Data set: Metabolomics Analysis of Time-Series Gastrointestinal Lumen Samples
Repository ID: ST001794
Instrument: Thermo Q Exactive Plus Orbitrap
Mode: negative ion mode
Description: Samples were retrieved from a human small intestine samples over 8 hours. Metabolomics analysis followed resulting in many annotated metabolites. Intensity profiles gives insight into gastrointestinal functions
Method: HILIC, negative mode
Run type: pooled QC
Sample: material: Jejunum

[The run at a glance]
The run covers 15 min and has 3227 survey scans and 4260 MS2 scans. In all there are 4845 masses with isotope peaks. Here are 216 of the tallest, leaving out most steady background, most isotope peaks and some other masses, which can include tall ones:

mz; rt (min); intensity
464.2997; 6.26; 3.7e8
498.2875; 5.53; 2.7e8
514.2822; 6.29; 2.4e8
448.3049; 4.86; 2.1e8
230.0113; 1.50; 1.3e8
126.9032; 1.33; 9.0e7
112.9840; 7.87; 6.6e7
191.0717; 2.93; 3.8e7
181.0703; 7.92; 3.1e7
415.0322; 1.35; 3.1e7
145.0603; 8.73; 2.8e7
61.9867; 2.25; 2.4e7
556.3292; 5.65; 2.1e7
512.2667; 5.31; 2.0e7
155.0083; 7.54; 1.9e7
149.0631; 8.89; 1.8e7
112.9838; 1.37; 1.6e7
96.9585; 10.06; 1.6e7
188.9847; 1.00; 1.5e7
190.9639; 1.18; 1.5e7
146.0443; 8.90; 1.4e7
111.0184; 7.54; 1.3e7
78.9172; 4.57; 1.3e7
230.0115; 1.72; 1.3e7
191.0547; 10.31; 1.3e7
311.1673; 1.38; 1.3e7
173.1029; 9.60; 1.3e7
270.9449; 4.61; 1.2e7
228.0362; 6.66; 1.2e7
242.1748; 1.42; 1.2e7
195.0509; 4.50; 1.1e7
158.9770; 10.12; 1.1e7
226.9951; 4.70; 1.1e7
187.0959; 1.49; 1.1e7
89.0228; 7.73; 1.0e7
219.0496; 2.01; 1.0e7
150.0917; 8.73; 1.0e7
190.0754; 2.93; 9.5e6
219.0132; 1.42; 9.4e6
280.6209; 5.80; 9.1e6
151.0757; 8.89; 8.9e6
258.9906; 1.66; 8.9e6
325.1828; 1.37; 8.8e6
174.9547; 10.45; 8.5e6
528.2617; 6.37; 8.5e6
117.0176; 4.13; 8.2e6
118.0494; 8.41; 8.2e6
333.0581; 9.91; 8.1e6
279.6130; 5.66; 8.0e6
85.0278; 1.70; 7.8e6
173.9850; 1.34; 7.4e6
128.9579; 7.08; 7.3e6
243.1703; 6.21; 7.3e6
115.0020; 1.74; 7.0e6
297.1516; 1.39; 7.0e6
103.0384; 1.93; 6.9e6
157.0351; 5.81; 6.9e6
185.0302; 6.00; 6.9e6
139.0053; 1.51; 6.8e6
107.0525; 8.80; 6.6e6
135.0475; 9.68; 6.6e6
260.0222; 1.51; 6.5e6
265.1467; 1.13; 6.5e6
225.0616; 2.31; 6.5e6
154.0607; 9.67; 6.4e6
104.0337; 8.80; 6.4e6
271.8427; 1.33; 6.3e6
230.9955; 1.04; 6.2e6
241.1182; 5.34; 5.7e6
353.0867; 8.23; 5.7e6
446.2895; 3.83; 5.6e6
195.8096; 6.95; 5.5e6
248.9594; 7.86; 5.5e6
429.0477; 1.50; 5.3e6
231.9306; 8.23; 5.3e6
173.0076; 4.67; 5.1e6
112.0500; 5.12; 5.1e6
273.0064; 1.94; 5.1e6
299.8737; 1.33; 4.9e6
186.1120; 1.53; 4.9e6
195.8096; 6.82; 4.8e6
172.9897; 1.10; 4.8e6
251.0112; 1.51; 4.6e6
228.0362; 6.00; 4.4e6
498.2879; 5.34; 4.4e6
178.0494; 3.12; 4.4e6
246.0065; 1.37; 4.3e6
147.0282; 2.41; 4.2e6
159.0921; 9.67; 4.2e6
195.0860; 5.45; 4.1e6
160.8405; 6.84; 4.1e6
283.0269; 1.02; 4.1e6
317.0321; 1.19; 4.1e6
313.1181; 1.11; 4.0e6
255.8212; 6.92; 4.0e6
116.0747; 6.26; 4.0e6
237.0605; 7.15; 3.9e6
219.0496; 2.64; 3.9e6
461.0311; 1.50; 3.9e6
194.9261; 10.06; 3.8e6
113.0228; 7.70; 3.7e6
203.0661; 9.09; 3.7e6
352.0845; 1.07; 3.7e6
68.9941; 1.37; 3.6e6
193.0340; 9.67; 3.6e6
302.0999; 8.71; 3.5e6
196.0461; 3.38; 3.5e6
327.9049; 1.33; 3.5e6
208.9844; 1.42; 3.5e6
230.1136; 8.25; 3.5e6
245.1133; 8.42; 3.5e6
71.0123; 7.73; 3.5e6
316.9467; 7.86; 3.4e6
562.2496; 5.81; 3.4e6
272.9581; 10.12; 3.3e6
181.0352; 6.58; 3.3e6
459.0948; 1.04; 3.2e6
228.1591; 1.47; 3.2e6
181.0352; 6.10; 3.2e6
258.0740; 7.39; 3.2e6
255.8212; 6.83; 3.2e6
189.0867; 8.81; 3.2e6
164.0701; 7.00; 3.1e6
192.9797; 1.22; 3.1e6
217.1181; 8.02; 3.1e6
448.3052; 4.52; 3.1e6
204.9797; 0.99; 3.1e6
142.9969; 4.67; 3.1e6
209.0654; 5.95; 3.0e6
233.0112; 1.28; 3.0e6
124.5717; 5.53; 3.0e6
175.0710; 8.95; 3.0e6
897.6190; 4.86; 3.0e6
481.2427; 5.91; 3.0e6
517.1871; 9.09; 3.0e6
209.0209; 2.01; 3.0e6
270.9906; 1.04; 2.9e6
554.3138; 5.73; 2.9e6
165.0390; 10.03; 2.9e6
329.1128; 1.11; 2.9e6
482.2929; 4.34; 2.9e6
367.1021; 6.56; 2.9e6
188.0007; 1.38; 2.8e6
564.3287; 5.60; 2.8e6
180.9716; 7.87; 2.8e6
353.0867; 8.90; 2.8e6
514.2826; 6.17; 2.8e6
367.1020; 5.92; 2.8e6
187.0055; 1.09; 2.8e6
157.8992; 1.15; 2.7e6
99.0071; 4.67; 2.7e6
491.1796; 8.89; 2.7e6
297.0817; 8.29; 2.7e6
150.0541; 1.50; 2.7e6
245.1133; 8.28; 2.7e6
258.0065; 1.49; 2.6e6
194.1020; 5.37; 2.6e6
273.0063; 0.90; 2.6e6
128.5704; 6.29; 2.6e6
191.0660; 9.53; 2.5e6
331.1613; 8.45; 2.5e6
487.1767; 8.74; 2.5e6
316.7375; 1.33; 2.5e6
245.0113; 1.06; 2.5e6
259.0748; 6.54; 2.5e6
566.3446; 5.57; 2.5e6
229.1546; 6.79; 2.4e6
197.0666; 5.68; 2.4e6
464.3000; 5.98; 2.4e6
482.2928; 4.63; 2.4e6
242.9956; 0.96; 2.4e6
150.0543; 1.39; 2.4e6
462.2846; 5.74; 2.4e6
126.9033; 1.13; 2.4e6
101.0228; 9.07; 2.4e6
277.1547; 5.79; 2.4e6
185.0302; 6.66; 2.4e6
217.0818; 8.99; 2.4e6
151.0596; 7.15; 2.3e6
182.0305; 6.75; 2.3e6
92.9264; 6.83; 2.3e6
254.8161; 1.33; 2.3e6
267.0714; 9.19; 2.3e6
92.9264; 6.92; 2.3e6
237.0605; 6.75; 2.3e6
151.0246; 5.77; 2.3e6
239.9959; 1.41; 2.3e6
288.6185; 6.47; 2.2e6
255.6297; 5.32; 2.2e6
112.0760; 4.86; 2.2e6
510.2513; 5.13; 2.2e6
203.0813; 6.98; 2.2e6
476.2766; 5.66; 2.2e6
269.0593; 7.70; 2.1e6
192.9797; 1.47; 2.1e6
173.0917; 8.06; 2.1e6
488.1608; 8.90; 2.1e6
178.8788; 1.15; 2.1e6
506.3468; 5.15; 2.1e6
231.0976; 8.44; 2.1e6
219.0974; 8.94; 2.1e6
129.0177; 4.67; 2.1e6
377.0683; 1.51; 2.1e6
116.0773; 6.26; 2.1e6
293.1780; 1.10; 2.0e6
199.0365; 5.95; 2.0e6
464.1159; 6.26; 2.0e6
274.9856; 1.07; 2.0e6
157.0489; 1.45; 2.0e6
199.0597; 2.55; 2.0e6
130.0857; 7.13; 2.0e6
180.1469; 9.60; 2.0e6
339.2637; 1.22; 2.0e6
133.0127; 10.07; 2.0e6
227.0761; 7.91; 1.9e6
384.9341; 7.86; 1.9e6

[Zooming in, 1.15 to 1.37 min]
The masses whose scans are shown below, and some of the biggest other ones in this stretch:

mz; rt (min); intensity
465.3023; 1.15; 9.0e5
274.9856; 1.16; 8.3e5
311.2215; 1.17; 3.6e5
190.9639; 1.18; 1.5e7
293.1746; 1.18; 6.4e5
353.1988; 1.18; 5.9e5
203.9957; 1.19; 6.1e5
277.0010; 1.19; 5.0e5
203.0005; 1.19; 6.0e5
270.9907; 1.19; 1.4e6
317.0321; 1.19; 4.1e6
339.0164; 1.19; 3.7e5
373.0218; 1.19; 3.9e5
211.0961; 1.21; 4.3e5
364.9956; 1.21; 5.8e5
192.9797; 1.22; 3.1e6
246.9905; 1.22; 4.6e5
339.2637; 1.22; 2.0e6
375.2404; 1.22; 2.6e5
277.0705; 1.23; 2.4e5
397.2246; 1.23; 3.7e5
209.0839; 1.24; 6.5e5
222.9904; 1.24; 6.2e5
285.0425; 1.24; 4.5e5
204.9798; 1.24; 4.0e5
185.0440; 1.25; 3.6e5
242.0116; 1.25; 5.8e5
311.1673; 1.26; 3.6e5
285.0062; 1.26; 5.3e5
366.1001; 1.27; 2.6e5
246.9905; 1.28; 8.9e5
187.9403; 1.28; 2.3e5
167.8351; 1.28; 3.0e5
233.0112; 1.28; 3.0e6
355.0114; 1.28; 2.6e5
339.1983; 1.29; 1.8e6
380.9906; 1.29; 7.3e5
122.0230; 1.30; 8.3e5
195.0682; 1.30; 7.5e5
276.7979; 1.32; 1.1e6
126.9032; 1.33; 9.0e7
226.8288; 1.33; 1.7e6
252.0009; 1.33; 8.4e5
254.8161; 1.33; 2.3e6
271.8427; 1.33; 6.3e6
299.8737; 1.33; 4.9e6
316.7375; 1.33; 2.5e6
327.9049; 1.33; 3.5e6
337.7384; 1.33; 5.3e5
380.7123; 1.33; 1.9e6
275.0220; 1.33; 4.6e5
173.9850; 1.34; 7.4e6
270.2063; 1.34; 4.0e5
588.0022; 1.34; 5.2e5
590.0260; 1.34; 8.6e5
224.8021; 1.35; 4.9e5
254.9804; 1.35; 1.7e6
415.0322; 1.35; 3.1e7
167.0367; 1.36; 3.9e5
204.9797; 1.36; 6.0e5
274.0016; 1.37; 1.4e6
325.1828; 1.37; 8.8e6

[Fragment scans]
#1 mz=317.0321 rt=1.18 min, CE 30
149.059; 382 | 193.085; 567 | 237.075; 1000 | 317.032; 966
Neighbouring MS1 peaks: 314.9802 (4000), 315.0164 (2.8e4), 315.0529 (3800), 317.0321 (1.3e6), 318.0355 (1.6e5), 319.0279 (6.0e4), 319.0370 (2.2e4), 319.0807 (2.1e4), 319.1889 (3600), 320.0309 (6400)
Ion C12H13O8S-, likely [M-H]- of C12H14O8S; structure open. Estimated probability 0.99.
Peaks:
317.032 C12H13O8S- (precursor)
237.075 C12H13O5- (SO3 lost)
193.085 C11H13O3-
149.059 C9H9O2-

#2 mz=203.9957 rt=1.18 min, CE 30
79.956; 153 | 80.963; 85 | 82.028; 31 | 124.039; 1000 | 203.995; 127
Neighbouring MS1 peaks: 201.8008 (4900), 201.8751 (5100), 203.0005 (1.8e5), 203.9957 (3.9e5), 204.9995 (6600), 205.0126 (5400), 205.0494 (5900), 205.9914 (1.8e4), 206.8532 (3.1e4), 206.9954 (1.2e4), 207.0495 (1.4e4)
Ion C6H6NO5S-, likely [M-H]- of C6H7NO5S; structure open. Estimated probability 1.00.
Peaks:
203.995 C6H6NO5S- (precursor)
124.039 C6H6NO2- (SO3 lost)
80.963 HO3S-
Candidates for C6H7NO5S [M-H]-, with the chance of each:
(3-amino-5-hydroxyphenyl) hydrogen sulfate, Nc1cc(O)cc(OS(=O)(=O)O)c1: 0.10
something else: 0.90

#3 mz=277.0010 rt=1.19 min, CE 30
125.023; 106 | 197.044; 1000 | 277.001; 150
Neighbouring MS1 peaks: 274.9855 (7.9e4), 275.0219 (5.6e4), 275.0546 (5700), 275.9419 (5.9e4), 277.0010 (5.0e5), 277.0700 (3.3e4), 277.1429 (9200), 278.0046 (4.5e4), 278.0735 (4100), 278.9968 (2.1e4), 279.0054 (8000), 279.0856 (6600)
Tentative composition C9H9O8S-. Estimated probability 0.85.
Peaks:
277.001 C9H9O8S- (precursor)
197.044 C9H9O5- (SO3 lost)
125.023 C6H5O3-

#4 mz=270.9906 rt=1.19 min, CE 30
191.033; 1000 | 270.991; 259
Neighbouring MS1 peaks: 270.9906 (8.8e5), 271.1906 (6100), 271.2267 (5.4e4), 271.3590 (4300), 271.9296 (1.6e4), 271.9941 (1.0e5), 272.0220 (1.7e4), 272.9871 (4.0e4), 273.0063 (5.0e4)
Composition C10H7O7S-; not identified further. A better scan would help confirm this. Estimated probability 0.94.
Peaks:
270.991 C10H7O7S- (precursor)
191.033 C10H7O4- (SO3 lost)

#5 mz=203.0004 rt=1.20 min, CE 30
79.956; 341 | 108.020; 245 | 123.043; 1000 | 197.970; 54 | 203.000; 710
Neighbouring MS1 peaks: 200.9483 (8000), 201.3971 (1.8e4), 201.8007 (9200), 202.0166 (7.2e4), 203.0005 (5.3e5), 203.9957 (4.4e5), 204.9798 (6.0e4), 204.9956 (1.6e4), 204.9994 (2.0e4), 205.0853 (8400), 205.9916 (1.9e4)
Ion C7H7O5S-, likely [M-H]- of C7H8O5S; structure open. Estimated probability 0.98.
Peaks:
203.000 C7H7O5S- (precursor)
123.043 C7H7O2- (SO3 lost)
Candidates for C7H8O5S [M-H]-, with the chance of each:
2-Methoxyphenol sulfate, COc1ccccc1OS(=O)(=O)O: 0.26
3-Methoxyphenol sulfate, COc1cccc(OS(=O)(=O)O)c1: 0.07
something else: 0.67

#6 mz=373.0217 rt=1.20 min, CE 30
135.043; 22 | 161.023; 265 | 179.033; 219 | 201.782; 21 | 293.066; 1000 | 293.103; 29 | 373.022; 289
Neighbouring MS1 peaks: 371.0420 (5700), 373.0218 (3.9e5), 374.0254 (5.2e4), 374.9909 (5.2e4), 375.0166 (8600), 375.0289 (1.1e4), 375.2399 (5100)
Ion C14H13O10S-, likely [M-H]- of C14H14O10S; structure open. Estimated probability 0.99.
Peaks:
373.022 C14H13O10S- (precursor)
293.066 C14H13O7- (SO3 lost)
179.033 C9H7O4-
161.023 C9H5O3-

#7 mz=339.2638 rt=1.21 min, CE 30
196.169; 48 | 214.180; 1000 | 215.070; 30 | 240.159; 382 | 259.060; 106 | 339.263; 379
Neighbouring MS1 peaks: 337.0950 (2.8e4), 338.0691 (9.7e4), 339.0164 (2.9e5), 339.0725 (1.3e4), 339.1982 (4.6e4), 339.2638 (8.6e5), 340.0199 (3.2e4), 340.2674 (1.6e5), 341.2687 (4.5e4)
[M-H]- of C19H36N2O3; probably CUDA (internal standard), O=C(O)CCCCCCCCCCCNC(=O)NC1CCCCC1 or a near isomer. Estimated probability 0.83.
Peaks:
339.263 C19H35N2O3- (precursor)
240.159 C13H22NO3- (C6H13N lost)
214.180 C12H24NO2-
196.169 C12H22NO-
Candidates for C19H36N2O3 [M-H]-, with the chance of each:
CUDA (internal standard), O=C(O)CCCCCCCCCCCNC(=O)NC1CCCCC1: 0.38
something else: 0.62

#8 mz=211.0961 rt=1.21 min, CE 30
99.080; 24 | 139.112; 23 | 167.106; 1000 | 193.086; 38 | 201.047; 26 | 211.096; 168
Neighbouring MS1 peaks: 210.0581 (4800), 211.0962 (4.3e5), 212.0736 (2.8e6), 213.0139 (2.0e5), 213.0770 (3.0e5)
Tentative composition C11H15O4-. Estimated probability 0.63.
Peaks:
211.096 C11H15O4- (precursor)
167.106 C10H15O2- (CO2 lost)
Candidates for C11H16O4 [M-H]-, with the chance of each:
Methylenolactocin, C=C1C(=O)OC(CCCCC)C1C(=O)O: 0.16
4-pentyl-3,3a,4,6a-tetrahydrofuro[2,3-c]furan-2,6-dione, CCCCCC1OC(=O)C2OC(=O)CC12: 0.07
something else: 0.77

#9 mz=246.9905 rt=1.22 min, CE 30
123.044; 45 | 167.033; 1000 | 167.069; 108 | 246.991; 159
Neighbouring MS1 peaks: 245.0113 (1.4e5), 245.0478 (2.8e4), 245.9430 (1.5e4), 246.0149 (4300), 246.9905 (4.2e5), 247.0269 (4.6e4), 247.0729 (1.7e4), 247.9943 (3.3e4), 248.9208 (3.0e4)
Ion C8H7O7S-, likely [M-H]- of C8H8O7S; structure open. Estimated probability 0.99.
Peaks:
246.991 C8H7O7S- (precursor)
167.033 C8H7O4- (SO3 lost)
123.044 C7H7O2-
Candidates for C8H8O7S [M-H]-, with the chance of each:
2-[4-hydroxy-3-(sulfooxy)phenyl]acetic acid, O=C(O)Cc1ccc(O)c(OS(=O)(=O)O)c1: 0.12
vanillic acid sulfateacid lactone, COc1cc(C(=O)O)ccc1OS(=O)(=O)O: 0.07
4-methoxy-3-(sulfooxy)benzoic acid, COc1ccc(C(=O)O)cc1OS(=O)(=O)O: 0.05
something else: 0.76

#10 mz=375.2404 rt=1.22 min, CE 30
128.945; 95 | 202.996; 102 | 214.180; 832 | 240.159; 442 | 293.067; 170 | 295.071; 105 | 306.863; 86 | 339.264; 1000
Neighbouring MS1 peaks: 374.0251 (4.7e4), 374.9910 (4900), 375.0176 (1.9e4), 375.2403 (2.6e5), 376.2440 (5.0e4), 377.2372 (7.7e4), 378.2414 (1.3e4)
Comes out with scan 7, and together they fit one molecule, C19H36N2O3, as [M-H]- there and [M+Cl]- here. So this ion is probably C19H36ClN2O3-.
Peaks:
339.264 C19H35N2O3- (HCl lost)
240.159 C13H22NO3-
214.180 C12H24NO2-
Candidates for C19H36N2O3 [M+Cl]-, with the chance of each:
CUDA (internal standard), O=C(O)CCCCCCCCCCCNC(=O)NC1CCCCC1: 0.08
CCC=CCCNC(=O)NCCCCCCCCCCCC(=O)O (in silico): 0.03
something else: 0.89

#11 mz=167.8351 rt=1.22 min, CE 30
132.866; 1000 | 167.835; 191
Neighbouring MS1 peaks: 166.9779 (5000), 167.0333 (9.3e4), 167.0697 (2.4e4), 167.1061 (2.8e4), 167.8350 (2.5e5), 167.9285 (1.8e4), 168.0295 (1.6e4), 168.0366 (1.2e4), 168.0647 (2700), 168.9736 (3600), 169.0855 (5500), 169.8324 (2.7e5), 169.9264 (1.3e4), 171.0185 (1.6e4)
Likely inorganic or metal-containing ion. Estimated probability 0.65.

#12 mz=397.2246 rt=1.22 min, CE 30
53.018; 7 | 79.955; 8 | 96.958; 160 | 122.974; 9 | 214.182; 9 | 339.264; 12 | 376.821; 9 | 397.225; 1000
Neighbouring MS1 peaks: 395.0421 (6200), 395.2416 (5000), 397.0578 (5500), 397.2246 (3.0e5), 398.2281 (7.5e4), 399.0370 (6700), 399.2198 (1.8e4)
Tentatively 2-[2-(2-dodecoxyethoxy)ethoxy]ethyl hydrogen sulfate, CCCCCCCCCCCCOCCOCCOCCOS(=O)(=O)O or a related isomer (C18H38O7S, [M-H]-). Estimated probability 0.58.
Peaks:
397.225 C18H37O7S- (precursor)
122.974 C2H3O4S-
96.958 HO4S-

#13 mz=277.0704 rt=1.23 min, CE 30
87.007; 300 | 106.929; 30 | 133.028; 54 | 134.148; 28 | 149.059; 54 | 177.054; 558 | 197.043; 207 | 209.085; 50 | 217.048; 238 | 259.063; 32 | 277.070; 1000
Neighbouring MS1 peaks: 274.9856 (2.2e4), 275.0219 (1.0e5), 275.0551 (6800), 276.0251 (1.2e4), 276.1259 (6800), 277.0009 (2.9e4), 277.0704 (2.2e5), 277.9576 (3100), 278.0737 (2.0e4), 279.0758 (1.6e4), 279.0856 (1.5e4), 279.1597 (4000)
Composition C14H13O6-; not identified further. Estimated probability 0.99.
Peaks:
277.070 C14H13O6- (precursor)
217.048 C12H9O4- (C2H4O2 lost)
197.043 C9H9O5- (C5H4O lost)
177.054 C10H9O3-
149.059 C9H9O2-
133.028 C8H5O2-
87.007 C3H3O3-

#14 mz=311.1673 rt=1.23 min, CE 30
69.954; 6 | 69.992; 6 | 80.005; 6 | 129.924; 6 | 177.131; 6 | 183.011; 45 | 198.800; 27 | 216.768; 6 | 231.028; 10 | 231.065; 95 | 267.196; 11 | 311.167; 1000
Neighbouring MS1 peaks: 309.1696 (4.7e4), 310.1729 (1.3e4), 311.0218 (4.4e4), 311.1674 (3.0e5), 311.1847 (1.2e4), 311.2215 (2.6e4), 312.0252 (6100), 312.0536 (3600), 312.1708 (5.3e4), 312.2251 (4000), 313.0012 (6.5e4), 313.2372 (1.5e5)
Composition C17H27O3S-; not identified further. A better scan would help confirm this.

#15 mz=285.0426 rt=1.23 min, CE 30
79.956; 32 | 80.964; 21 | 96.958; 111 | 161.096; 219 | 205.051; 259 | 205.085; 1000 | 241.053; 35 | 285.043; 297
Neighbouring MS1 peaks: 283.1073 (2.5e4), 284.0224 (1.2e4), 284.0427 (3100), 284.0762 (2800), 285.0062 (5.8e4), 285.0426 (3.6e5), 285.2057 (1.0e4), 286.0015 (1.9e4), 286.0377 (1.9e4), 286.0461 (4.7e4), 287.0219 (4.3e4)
Ion C12H13O6S-, likely [M-H]- of C12H14O6S; structure open. Estimated probability 0.99.
Peaks:
285.043 C12H13O6S- (precursor)
205.085 C12H13O3- (SO3 lost)
161.096 C11H13O-
96.958 HO4S-
Candidates for C12H14O6S [M-H]-, with the chance of each:
CC(C)=CCc1cc(C(=O)O)ccc1OS(=O)(=O)O (in silico): 0.20
(1-butyl-3-oxo-2-benzofuran-1-yl) hydrogen sulfate, CCCCC1(OS(=O)(=O)O)OC(=O)c2ccccc21: 0.06
something else: 0.74

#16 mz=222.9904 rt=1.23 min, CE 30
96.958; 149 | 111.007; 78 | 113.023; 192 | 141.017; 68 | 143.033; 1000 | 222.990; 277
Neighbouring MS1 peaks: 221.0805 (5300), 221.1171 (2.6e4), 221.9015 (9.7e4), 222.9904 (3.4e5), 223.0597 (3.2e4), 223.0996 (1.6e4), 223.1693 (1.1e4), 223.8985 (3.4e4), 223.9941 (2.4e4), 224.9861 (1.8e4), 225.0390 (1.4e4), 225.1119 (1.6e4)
Tentative composition C6H7O7S-. Estimated probability 0.64.
Peaks:
222.990 C6H7O7S- (precursor)
143.033 C6H7O4- (SO3 lost)
141.017 C6H5O4- (H2O3S lost)
113.023 C5H5O3-
111.007 C5H3O3-
96.958 HO4S-

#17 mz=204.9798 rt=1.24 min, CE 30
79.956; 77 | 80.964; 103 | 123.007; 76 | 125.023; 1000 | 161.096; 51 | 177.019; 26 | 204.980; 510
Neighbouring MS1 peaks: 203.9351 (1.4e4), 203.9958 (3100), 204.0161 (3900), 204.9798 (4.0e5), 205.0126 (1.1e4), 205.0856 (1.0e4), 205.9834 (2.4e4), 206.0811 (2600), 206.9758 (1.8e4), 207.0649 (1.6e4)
Ion C6H5O6S-, likely [M-H]- of C6H6O6S; structure open. Estimated probability 0.98.
Peaks:
204.980 C6H5O6S- (precursor)
125.023 C6H5O3- (SO3 lost)
80.964 HO3S-
Candidates for C6H6O6S [M-H]-, with the chance of each:
Pyrogallol-2-O-sulfate, O=S(=O)(O)Oc1c(O)cccc1O: 0.06
4-hydroxycatechol sulfate, O=S(=O)(O)Oc1cc(O)ccc1O: 0.06
Pyrogallol-1-O-sulphate, O=S(=O)(O)Oc1cccc(O)c1O: 0.04
(3,4-dihydroxyphenyl) hydrogen sulfate, O=S(=O)(O)Oc1ccc(O)c(O)c1 (in silico): 0.04
something else: 0.80

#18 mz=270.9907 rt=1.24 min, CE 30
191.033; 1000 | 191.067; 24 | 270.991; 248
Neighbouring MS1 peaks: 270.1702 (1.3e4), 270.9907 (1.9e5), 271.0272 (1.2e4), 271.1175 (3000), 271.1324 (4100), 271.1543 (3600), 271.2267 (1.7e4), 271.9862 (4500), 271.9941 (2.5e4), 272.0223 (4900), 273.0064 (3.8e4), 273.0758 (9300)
Composition C10H7O7S-; not identified further. Estimated probability 0.97.
Peaks:
270.991 C10H7O7S- (precursor)
191.033 C10H7O4- (SO3 lost)

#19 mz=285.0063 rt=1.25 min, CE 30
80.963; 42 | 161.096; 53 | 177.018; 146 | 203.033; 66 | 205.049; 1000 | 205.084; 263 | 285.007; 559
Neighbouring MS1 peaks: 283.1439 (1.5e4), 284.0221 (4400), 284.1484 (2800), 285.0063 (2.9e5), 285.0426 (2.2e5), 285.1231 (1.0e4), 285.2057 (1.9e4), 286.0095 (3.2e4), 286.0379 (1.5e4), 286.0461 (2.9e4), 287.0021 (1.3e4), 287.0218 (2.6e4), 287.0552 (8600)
Ion C11H9O7S-, likely [M-H]- of C11H10O7S; structure open. Estimated probability 0.98.
Peaks:
285.007 C11H9O7S- (precursor)
205.049 C11H9O4- (SO3 lost)
203.033 C11H7O4- (H2O3S lost)
177.018 C9H5O4-
80.963 HO3S-

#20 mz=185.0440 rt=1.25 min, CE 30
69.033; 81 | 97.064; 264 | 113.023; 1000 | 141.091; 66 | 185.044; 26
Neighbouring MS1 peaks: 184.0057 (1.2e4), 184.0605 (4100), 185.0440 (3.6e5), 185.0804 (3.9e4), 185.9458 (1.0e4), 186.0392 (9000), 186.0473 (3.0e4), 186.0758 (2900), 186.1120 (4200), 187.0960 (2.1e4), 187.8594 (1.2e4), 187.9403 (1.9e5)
Ion C8H9O5-, likely [M-H]- of C8H10O5; structure open. Estimated probability 0.85.
Peaks:
185.044 C8H9O5- (precursor)
113.023 C5H5O3- (C3H4O2 lost)
97.064 C6H9O- (C2O4 lost)
69.033 C4H5O-
Candidates for C8H10O5 [M-H]-, with the chance of each:
3-(2,6-dioxooxan-3-yl)propanoic acid, O=C(O)CCC1CCC(=O)OC1=O: 0.11
something else: 0.89

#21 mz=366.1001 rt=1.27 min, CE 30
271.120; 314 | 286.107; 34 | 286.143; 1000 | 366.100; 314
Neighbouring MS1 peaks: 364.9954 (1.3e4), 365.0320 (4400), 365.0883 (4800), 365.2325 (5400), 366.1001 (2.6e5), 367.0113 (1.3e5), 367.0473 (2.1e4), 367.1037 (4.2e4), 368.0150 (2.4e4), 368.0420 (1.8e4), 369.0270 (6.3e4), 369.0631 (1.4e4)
Likely metal adduct ion. Estimated probability 0.56.

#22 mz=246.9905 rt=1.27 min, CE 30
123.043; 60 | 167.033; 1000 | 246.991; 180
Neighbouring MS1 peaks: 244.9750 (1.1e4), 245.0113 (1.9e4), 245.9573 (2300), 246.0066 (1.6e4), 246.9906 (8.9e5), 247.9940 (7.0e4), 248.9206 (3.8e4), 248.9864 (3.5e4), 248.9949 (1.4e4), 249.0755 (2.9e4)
Ion C8H7O7S-, likely [M-H]- of C8H8O7S; structure open. Estimated probability 0.99.
Peaks:
246.991 C8H7O7S- (precursor)
167.033 C8H7O4- (SO3 lost)
123.043 C7H7O2-
Candidates for C8H8O7S [M-H]-, with the chance of each:
2-[4-hydroxy-3-(sulfooxy)phenyl]acetic acid, O=C(O)Cc1ccc(O)c(OS(=O)(=O)O)c1: 0.12
vanillic acid sulfateacid lactone, COc1cc(C(=O)O)ccc1OS(=O)(=O)O: 0.07
4-methoxy-3-(sulfooxy)benzoic acid, COc1ccc(C(=O)O)cc1OS(=O)(=O)O: 0.05
something else: 0.76

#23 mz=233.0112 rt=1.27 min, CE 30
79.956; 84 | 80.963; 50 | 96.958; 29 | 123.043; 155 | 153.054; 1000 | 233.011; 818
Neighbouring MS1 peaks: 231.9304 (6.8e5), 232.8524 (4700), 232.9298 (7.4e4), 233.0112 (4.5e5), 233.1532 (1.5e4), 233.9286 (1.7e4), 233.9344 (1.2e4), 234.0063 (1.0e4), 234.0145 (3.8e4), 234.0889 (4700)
Ion C8H9O6S-, likely [M-H]- of C8H10O6S; structure open. Estimated probability 0.99.
Peaks:
233.011 C8H9O6S- (precursor)
153.054 C8H9O3- (SO3 lost)
123.043 C7H7O2-
80.963 HO3S-
Candidates for C8H10O6S [M-H]-, with the chance of each:
Hydroxy Tyrosol 4-Sulfate, O=S(=O)(O)Oc1ccc(CCO)cc1O: 0.09
Hydroxytyrosol 3'-sulfate, O=S(=O)(O)Oc1cc(CCO)ccc1O: 0.06
something else: 0.85

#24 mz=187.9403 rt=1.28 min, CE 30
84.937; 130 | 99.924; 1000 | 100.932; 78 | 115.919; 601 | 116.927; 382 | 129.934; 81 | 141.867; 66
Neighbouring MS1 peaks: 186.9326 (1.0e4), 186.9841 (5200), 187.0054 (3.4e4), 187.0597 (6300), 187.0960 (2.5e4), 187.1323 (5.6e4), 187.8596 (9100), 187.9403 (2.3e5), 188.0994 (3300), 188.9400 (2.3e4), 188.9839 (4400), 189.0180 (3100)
Likely inorganic or metal-containing ion. Estimated probability 0.80.

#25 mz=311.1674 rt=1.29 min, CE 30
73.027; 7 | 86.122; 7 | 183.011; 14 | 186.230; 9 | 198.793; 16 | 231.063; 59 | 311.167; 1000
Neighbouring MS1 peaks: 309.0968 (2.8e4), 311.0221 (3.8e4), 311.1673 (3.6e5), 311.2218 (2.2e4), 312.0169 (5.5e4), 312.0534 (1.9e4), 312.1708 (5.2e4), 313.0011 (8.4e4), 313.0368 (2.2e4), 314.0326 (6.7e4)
Composition C17H27O3S-; not identified further. A better scan would help confirm this.

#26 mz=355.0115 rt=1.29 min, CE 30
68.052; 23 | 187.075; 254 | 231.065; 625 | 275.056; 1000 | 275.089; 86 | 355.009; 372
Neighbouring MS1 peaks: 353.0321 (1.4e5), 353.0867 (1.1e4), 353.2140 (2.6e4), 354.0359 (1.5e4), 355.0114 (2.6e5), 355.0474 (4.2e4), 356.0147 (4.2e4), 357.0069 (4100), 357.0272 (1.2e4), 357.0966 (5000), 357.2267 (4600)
Ion C14H11O9S-, likely [M-H]- of C14H12O9S; structure open. Estimated probability 0.98.
Peaks:
355.009 C14H11O9S- (precursor)
275.056 C14H11O6- (SO3 lost)
231.065 C13H11O4-
187.075 C12H11O2-

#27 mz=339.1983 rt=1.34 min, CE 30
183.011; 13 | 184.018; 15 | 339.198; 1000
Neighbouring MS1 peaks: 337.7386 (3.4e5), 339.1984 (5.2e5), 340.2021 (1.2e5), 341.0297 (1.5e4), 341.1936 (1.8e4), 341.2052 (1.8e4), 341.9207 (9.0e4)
Ion C19H31O3S-, likely [M-H]- of C19H32O3S; structure open. Estimated probability 0.87.
Peaks:
339.198 C19H31O3S- (precursor)
183.011 C8H7O3S-

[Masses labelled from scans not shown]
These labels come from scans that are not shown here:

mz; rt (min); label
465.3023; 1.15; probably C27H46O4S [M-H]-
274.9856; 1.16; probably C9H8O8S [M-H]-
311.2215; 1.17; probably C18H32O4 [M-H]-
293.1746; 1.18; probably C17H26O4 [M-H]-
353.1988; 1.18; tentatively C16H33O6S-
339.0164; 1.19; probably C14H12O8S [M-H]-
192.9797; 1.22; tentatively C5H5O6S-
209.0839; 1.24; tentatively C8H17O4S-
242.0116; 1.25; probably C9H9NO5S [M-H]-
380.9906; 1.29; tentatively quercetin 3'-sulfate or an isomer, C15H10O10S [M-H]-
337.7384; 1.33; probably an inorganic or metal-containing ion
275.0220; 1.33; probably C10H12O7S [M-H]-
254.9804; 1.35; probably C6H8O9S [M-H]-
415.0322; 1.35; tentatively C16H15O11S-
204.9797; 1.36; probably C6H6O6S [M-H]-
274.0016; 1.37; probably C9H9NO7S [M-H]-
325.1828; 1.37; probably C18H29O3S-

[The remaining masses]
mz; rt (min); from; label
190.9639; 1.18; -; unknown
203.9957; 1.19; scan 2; probably C6H7NO5S [M-H]-
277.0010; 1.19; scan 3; tentatively C9H9O8S-
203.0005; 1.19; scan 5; probably C7H8O5S [M-H]-
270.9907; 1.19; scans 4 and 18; probably C10H7O7S-
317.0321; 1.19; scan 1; probably C12H14O8S [M-H]-
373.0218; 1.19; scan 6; probably C14H14O10S [M-H]-
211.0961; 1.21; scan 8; tentatively C11H15O4-
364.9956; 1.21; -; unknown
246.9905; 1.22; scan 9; probably C8H8O7S [M-H]-
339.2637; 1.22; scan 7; likely CUDA (internal standard) or an isomer, C19H36N2O3 [M-H]-, often an added standard
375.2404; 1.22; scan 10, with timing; probably [M+Cl]- of the molecule that gives 339.2637 (likely CUDA (internal standard) or an isomer), often an added standard
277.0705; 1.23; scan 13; C14H13O6-
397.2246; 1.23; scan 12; tentatively 2-[2-(2-dodecoxyethoxy)ethoxy]ethyl hydrogen sulfate or an isomer, C18H38O7S [M-H]-, usually a lab contaminant
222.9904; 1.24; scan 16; tentatively C6H7O7S-
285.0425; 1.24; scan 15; probably C12H14O6S [M-H]-
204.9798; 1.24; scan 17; probably C6H6O6S [M-H]-
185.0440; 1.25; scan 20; probably C8H10O5 [M-H]-
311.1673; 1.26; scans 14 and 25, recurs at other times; probably C17H27O3S- (perhaps background, or a peak's tail)
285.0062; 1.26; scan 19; probably C11H10O7S [M-H]-
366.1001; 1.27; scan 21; probably a metal adduct ion
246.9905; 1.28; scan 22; probably C8H8O7S [M-H]-
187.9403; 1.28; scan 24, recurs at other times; probably an inorganic or metal-containing ion (perhaps background, or a peak's tail)
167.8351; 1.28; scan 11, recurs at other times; probably an inorganic or metal-containing ion (perhaps background, or a peak's tail)
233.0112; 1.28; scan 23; probably C8H10O6S [M-H]-
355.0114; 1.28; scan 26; probably C14H12O9S [M-H]-
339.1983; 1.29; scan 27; probably C19H32O3S [M-H]-
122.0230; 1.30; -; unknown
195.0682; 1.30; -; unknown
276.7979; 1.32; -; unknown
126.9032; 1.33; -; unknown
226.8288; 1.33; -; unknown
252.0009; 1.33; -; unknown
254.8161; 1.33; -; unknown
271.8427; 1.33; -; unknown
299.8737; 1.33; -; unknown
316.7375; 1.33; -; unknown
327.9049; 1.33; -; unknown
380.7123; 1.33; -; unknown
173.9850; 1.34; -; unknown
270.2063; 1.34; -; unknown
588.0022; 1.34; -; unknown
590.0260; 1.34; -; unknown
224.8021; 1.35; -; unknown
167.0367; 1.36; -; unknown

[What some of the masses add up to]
- At 1.22 min, 2 masses probably come from one molecule, likely CUDA (internal standard) or an isomer (C19H36N2O3), often an added standard: 339.2637 [M-H]- and 375.2404 [M+Cl]-.